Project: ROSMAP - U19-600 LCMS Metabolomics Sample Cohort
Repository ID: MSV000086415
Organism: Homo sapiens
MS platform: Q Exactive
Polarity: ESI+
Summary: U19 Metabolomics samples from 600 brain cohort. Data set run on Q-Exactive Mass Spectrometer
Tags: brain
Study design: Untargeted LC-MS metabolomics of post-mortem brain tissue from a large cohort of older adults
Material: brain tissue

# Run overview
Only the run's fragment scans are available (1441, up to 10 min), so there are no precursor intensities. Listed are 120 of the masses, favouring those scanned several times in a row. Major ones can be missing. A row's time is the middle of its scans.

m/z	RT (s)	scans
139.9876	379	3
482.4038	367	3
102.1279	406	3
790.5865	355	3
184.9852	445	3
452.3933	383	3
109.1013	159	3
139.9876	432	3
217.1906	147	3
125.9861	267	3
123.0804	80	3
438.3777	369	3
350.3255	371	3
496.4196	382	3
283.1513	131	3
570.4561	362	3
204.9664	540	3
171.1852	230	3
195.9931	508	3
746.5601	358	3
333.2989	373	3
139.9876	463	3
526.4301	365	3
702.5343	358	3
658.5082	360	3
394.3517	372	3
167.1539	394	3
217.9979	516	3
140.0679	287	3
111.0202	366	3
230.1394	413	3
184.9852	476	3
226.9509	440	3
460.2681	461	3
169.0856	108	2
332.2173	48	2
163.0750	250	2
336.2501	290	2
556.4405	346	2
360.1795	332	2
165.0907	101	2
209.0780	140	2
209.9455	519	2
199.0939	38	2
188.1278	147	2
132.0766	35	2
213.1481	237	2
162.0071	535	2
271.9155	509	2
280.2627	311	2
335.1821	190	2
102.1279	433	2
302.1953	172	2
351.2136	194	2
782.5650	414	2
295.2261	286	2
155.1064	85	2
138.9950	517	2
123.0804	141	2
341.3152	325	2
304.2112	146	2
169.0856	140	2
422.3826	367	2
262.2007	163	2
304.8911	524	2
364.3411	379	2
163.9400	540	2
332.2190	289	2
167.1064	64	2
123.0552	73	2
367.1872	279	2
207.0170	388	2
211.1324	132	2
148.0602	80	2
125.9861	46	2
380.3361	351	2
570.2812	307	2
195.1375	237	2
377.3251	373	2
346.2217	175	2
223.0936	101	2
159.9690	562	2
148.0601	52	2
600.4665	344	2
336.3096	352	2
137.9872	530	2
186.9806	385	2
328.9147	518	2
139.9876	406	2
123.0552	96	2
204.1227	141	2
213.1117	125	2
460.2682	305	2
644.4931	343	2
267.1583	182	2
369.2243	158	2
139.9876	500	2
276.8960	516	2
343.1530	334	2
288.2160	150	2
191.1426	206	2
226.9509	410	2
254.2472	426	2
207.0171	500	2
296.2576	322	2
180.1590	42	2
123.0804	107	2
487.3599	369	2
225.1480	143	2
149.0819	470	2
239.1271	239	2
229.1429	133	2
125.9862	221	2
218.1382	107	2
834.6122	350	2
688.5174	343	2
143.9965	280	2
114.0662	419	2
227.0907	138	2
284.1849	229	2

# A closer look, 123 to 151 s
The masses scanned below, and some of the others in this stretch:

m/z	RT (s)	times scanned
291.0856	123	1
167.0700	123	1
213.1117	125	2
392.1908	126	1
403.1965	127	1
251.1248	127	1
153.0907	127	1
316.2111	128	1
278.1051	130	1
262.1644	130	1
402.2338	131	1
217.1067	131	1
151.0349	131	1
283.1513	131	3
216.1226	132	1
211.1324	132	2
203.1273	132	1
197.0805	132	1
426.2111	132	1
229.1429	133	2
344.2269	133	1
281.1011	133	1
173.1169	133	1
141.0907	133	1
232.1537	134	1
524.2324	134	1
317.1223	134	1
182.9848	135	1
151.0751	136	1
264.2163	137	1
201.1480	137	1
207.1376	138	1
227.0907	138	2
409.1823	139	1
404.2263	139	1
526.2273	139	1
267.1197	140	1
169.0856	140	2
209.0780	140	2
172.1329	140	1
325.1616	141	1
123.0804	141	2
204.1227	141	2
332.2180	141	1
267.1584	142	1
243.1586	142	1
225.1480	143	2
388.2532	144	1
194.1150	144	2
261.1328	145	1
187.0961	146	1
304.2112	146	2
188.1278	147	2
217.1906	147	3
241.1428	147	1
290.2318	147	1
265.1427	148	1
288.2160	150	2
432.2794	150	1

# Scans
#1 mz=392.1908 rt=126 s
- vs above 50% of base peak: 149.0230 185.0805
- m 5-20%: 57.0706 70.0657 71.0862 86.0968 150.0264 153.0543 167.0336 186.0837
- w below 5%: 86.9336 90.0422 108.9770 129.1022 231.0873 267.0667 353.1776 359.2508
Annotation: Assigned product ions: 185.0805 C9H13O4+, 149.0230 C8H5O3+, 71.0862 C5H11+. Tentative composition C17H30NO9+.

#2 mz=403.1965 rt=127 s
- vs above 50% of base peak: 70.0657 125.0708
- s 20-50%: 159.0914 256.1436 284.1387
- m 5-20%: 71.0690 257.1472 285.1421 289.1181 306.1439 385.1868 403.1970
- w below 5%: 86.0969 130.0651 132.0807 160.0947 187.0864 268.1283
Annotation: Fragment formulas: 284.1387 C16H18N3O2+, 256.1436 C15H18N3O+, 125.0708 C6H9N2O+, 70.0657 C4H8N+. [M+H]+ of C20H26N4O5; probably CC(O)C(NC(=O)C(Cc1c[nH]c2ccccc12)NC(=O)C1CCCN1)C(=O)O or a near isomer. Likely class: Carboxylic acids and derivatives.

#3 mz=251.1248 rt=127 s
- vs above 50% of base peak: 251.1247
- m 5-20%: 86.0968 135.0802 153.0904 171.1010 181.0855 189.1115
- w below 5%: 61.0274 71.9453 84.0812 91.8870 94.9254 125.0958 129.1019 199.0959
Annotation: By mass alone: 129.1019 C6H13N2O+, 125.0958 C8H13O+, 86.0968 C5H12N+, 84.0812 C5H10N+. Possible markers: 86.0968 (leucine or isoleucine immonium), 84.0812 (lysine or pipecolate immonium).

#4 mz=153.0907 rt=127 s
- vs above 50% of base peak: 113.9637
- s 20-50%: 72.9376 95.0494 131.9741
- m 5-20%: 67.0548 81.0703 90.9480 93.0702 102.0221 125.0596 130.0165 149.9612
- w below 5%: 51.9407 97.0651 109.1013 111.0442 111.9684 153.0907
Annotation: Peaks explained: 125.0596 C7H9O2+, 95.0494 C6H7O+, 93.0702 C7H9+, 67.0548 C5H7+. Ion C9H13O2+, likely [M+H]+ of C9H12O2; structure open. Much of the strong signal is not assigned to this ion.

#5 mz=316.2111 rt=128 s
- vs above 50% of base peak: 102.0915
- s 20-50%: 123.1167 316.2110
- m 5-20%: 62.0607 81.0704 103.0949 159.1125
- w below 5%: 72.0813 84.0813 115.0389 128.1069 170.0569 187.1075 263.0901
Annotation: Tentative composition C16H30NO5+. This scan alone may not settle the call.

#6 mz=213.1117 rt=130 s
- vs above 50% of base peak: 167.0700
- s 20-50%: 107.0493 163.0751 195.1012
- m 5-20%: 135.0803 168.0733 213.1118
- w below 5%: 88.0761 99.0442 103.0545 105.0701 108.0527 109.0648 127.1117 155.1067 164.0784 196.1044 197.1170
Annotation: Fragment formulas: 195.1012 C11H15O3+, 167.0700 C9H11O3+, 163.0751 C10H11O2+, 107.0493 C7H7O+. [M+H]+ of C11H16O4; best candidate, uncertain: 4-(3-hydroxypropyl)-2,6-dimethoxyphenol, COc1cc(CCCO)cc(OC)c1O.
Chance of each structure for C11H16O4 [M+H]+: 4-(3-hydroxypropyl)-2,6-dimethoxyphenol, COc1cc(CCCO)cc(OC)c1O: 68%; other: 32%

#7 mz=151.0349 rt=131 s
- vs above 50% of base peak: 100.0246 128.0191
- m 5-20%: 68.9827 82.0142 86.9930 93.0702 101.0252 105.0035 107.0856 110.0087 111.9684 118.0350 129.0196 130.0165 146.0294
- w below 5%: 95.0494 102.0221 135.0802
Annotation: Reads as magnesium adduct ion (MgC5H7N2O2+).

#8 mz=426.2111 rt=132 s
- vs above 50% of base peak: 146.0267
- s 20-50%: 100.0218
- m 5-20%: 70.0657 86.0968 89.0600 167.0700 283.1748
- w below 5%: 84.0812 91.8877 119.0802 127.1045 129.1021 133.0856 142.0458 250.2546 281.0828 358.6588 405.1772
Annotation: Tentative composition C21H32NO8+. This scan alone may not settle the call. Much of the strong signal is not assigned to this ion.

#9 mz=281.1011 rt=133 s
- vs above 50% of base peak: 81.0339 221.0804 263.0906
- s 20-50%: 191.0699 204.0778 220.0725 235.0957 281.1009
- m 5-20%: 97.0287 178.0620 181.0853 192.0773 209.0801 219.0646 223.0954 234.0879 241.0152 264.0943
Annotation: Assigned ions: 263.0906 C14H15O5+, 235.0957 C13H15O4+, 221.0804 C12H13O4+, 209.0801 C11H13O4+, 191.0699 C11H11O3+, 81.0339 C5H5O+. Ion C14H17O6+, likely [M+H]+ of C14H16O6; structure open.

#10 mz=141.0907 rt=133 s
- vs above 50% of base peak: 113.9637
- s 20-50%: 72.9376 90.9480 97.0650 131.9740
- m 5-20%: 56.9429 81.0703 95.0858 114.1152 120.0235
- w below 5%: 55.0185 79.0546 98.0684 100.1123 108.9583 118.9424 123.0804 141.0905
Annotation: The ion is C8H13O2+. This scan alone may not settle the call. Much of the strong signal is not assigned to this ion.

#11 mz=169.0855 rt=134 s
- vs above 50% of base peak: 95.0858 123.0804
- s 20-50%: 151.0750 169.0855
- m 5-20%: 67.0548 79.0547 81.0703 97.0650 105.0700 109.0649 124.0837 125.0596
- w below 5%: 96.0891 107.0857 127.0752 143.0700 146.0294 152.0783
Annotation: Assigned product ions: 123.0804 C8H11O+, 95.0858 C7H11+. Level 3: related to the [M+H]+ ion of Terrein, CCCC1CC(=O)C(=O)C1=O, with +CH2 (+14.0157 Da). Formula C9H12O3, [M+H]+. Reads as one more CH2 (methylated form or homolog). Treat the relationship as a lead only.

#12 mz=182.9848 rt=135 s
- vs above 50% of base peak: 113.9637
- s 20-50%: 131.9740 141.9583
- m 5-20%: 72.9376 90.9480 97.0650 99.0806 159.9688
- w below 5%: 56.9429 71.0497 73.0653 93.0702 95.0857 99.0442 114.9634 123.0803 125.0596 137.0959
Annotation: Likely inorganic or metal-containing ion.

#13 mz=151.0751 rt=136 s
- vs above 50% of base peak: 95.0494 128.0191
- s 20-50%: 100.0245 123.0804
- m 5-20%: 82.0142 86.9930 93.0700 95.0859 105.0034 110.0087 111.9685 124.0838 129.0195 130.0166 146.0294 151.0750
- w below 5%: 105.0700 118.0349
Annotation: Elutes with scan 11, and the two masses fit one molecule, C9H12O3, as [M+H]+ there and [M+H-H2O]+ here. The ion is then C9H11O2+.

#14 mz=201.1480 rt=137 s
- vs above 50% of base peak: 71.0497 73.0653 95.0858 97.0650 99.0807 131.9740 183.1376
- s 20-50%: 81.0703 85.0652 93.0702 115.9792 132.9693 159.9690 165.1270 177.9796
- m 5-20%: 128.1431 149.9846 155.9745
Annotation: Neutral losses: H2O to 183.1376, 2 H2O to 165.1270. By mass alone: 99.0807 C6H11O+, 97.0650 C6H9O+, 95.0858 C7H11+, 85.0652 C5H9O+, 81.0703 C6H9+.

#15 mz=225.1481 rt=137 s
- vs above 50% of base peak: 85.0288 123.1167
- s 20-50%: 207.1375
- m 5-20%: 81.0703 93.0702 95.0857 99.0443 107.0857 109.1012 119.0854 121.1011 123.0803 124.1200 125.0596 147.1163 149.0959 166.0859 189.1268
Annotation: Fragment formulas: 207.1375 C13H19O2+, 149.0959 C10H13O+, 123.1167 C9H15+, 121.1011 C9H13+, 109.1012 C8H13+, 85.0288 C4H5O2+. The ion is C13H21O3+.

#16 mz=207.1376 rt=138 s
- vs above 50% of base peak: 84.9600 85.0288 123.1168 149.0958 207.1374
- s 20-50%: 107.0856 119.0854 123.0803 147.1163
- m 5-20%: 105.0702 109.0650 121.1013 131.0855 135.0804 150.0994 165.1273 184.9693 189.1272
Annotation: Assigned product ions: 149.0958 C10H13O+, 147.1163 C11H15+, 123.1168 C9H15+, 119.0854 C9H11+, 107.0856 C8H11+, 85.0288 C4H5O2+. Ion C13H19O2+, likely [M+H]+ of C13H18O2; structure open.

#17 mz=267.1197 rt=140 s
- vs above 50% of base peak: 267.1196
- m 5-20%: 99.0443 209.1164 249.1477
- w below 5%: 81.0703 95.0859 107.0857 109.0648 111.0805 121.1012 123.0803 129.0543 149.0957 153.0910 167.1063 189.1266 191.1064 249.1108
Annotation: Ion C12H20NaO5+, likely [M+Na]+ of C12H20O5; structure open. This scan alone may not settle the call.

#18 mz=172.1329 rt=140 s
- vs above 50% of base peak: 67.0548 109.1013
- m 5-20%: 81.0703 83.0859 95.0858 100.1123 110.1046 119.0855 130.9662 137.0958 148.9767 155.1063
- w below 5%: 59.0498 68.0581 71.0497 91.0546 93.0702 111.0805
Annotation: Fragment formulas: 109.1013 C8H13+, 67.0548 C5H7+. Ion C9H18NO2+, likely [M+NH4]+ of C9H14O2; structure open.

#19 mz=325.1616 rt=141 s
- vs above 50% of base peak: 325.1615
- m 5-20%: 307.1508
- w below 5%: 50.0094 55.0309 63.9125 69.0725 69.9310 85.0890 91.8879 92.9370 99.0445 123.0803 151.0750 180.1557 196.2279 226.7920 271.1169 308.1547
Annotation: Fragments: 307.1508 C15H24NaO5+, 151.0750 C9H11O2+. Tentative composition C15H26NaO6+.

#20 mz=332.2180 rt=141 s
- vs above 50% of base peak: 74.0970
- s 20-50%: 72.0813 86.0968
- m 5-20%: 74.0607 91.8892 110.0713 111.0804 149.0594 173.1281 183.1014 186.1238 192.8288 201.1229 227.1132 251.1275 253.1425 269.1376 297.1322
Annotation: Fragments: 86.0968 C5H12N+, 74.0970 C4H12N+, 72.0813 C4H10N+. Tentative composition C15H30N3O5+.

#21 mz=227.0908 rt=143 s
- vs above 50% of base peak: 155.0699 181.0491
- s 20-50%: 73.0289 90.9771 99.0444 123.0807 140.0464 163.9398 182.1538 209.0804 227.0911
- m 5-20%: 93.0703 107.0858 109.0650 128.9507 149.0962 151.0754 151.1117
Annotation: Assigned product ions: 181.0491 C9H9O4+, 155.0699 C8H11O3+, 73.0289 C3H5O2+. Ion C11H15O5+, likely [M+H]+ of C11H14O5; structure open. Likely class: Organooxygen compounds.
Chance of each structure for C11H14O5 [M+H]+: COc1cc(C(=O)CCO)cc(OC)c1O: 12%; 3-hydroxy-1-(2-hydroxy-4,5-dimethoxyphenyl)propan-1-one, COc1cc(O)c(C(=O)CCO)cc1OC: 3%; other: 85%

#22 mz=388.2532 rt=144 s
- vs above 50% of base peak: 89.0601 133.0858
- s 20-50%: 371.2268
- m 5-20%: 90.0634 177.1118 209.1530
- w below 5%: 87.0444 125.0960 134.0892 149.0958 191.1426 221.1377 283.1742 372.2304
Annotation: Assigned ions: 133.0858 C6H13O3+, 89.0601 C4H9O2+. Likely Octaethylene glycol, OCCOCCOCCOCCOCCOCCOCCOCCO (C16H34O9, [M+NH4]+). Likely class: Organooxygen compounds.
Chance of each structure for C16H34O9 [M+NH4]+: Octaethylene glycol, OCCOCCOCCOCCOCCOCCOCCOCCO: 89%; other: 11%

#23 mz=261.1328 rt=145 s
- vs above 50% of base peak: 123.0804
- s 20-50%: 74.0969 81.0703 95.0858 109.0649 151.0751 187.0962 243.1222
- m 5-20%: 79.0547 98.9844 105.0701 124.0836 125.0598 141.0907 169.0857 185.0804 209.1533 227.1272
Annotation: Peaks explained: 151.0751 C9H11O2+, 123.0804 C8H11O+, 109.0649 C7H9O+, 95.0858 C7H11+. Ion C12H21O6+, likely [M+H]+ of C12H20O6; structure open.

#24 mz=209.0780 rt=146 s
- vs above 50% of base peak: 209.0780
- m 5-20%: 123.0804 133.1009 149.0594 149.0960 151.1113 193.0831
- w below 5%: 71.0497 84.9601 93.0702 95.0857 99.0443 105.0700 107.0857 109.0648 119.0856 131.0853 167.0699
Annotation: By mass alone: 123.0804 C8H11O+, 109.0648 C7H9O+, 99.0443 C5H7O2+, 95.0857 C7H11+, 93.0702 C7H9+.

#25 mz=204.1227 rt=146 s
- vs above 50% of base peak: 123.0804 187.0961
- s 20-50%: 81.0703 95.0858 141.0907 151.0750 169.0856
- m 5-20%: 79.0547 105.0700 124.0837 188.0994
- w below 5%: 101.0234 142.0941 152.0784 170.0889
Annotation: Fragment formulas: 187.0961 C9H15O4+, 169.0856 C9H13O3+, 141.0907 C8H13O2+, 123.0804 C8H11O+. The ion is C9H18NO4+.

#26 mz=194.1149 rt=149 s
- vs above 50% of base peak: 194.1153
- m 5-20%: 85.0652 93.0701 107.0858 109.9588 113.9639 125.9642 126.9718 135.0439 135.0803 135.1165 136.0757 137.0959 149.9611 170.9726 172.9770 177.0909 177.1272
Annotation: The ion is C9H17NNaO2+. This ion alone may not settle the call.

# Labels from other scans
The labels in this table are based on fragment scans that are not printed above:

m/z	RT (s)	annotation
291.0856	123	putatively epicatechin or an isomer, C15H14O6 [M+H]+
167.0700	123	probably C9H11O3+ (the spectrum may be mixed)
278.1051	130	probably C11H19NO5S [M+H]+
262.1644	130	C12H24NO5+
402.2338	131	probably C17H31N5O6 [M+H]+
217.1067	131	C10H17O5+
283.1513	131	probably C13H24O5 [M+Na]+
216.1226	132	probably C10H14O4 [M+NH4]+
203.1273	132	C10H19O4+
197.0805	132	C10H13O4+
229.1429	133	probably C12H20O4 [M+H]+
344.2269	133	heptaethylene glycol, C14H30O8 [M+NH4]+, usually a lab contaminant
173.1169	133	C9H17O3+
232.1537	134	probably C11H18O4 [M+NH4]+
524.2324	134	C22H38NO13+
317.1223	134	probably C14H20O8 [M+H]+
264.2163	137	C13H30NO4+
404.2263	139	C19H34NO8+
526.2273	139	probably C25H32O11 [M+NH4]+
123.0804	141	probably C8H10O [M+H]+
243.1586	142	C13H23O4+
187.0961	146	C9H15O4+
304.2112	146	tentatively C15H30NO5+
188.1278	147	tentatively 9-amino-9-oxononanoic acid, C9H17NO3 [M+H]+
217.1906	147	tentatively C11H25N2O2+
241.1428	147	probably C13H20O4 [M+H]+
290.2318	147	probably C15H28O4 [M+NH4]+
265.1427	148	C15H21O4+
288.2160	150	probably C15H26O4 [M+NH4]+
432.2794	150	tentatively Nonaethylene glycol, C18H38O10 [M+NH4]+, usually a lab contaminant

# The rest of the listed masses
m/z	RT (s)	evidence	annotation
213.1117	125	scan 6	tentatively 4-(3-hydroxypropyl)-2,6-dimethoxyphenol, C11H16O4 [M+H]+
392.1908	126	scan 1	tentatively C17H30NO9+
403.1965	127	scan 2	likely CC(O)C(NC(=O)C(Cc1c[nH]c2ccccc12)NC(=O)C1CCCN1)C(=O)O or an isomer, C20H26N4O5 [M+H]+
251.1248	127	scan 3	unknown
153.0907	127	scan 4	probably C9H12O2 [M+H]+ (the spectrum may be mixed)
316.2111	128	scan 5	tentatively C16H30NO5+
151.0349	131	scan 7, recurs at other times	probably a magnesium adduct ion (perhaps background, or a peak's tail)
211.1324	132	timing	probably [M+H-H2O]+ of the molecule that gives 229.1429 (C12H20O4)
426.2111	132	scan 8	tentatively C21H32NO8+ (the spectrum may be mixed)
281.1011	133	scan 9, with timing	probably [M+H-2H2O]+ of the molecule that gives 317.1223 (C14H20O8)
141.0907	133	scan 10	probably C8H13O2+ (the spectrum may be mixed)
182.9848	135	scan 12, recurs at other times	probably an inorganic or metal-containing ion (perhaps background, or a peak's tail)
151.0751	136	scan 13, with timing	probably [M+H-H2O]+ of the molecule that gives 169.0856 (C9H12O3)
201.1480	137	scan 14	unknown
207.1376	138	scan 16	probably C13H18O2 [M+H]+
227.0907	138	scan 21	probably C11H14O5 [M+H]+
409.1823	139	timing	probably [M+K]+ of the molecule that gives 388.2532 (likely Octaethylene glycol), usually a lab contaminant
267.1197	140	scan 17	probably C12H20O5 [M+Na]+
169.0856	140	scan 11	probably C9H12O3 [M+H]+
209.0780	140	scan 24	unknown
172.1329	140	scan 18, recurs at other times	probably C9H14O2 [M+NH4]+ (perhaps background, or a peak's tail)
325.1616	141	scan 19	tentatively C15H26NaO6+
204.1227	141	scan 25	C9H18NO4+
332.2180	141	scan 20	tentatively C15H30N3O5+
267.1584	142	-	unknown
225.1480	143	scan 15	C13H21O3+
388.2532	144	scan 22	likely Octaethylene glycol, C16H34O9 [M+NH4]+, usually a lab contaminant
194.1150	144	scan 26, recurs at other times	probably C9H17NNaO2+ (perhaps background, or a peak's tail)
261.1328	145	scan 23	probably C12H20O6 [M+H]+

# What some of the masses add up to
- At 133 s, 2 masses probably come from one molecule, C12H20O4: 229.1429 [M+H]+ and 211.1324 [M+H-H2O]+.
- At 134 s, 2 masses probably come from one molecule, C14H20O8: 317.1223 [M+H]+ and 281.1011 [M+H-2H2O]+.
- At 140 s, 2 masses probably come from one molecule, C9H12O3: 169.0856 [M+H]+ and 151.0751 [M+H-H2O]+.
- At 144 s, 2 masses probably come from one molecule, likely Octaethylene glycol (C16H34O9), usually a lab contaminant: 388.2532 [M+NH4]+ and 409.1823 [M+K]+.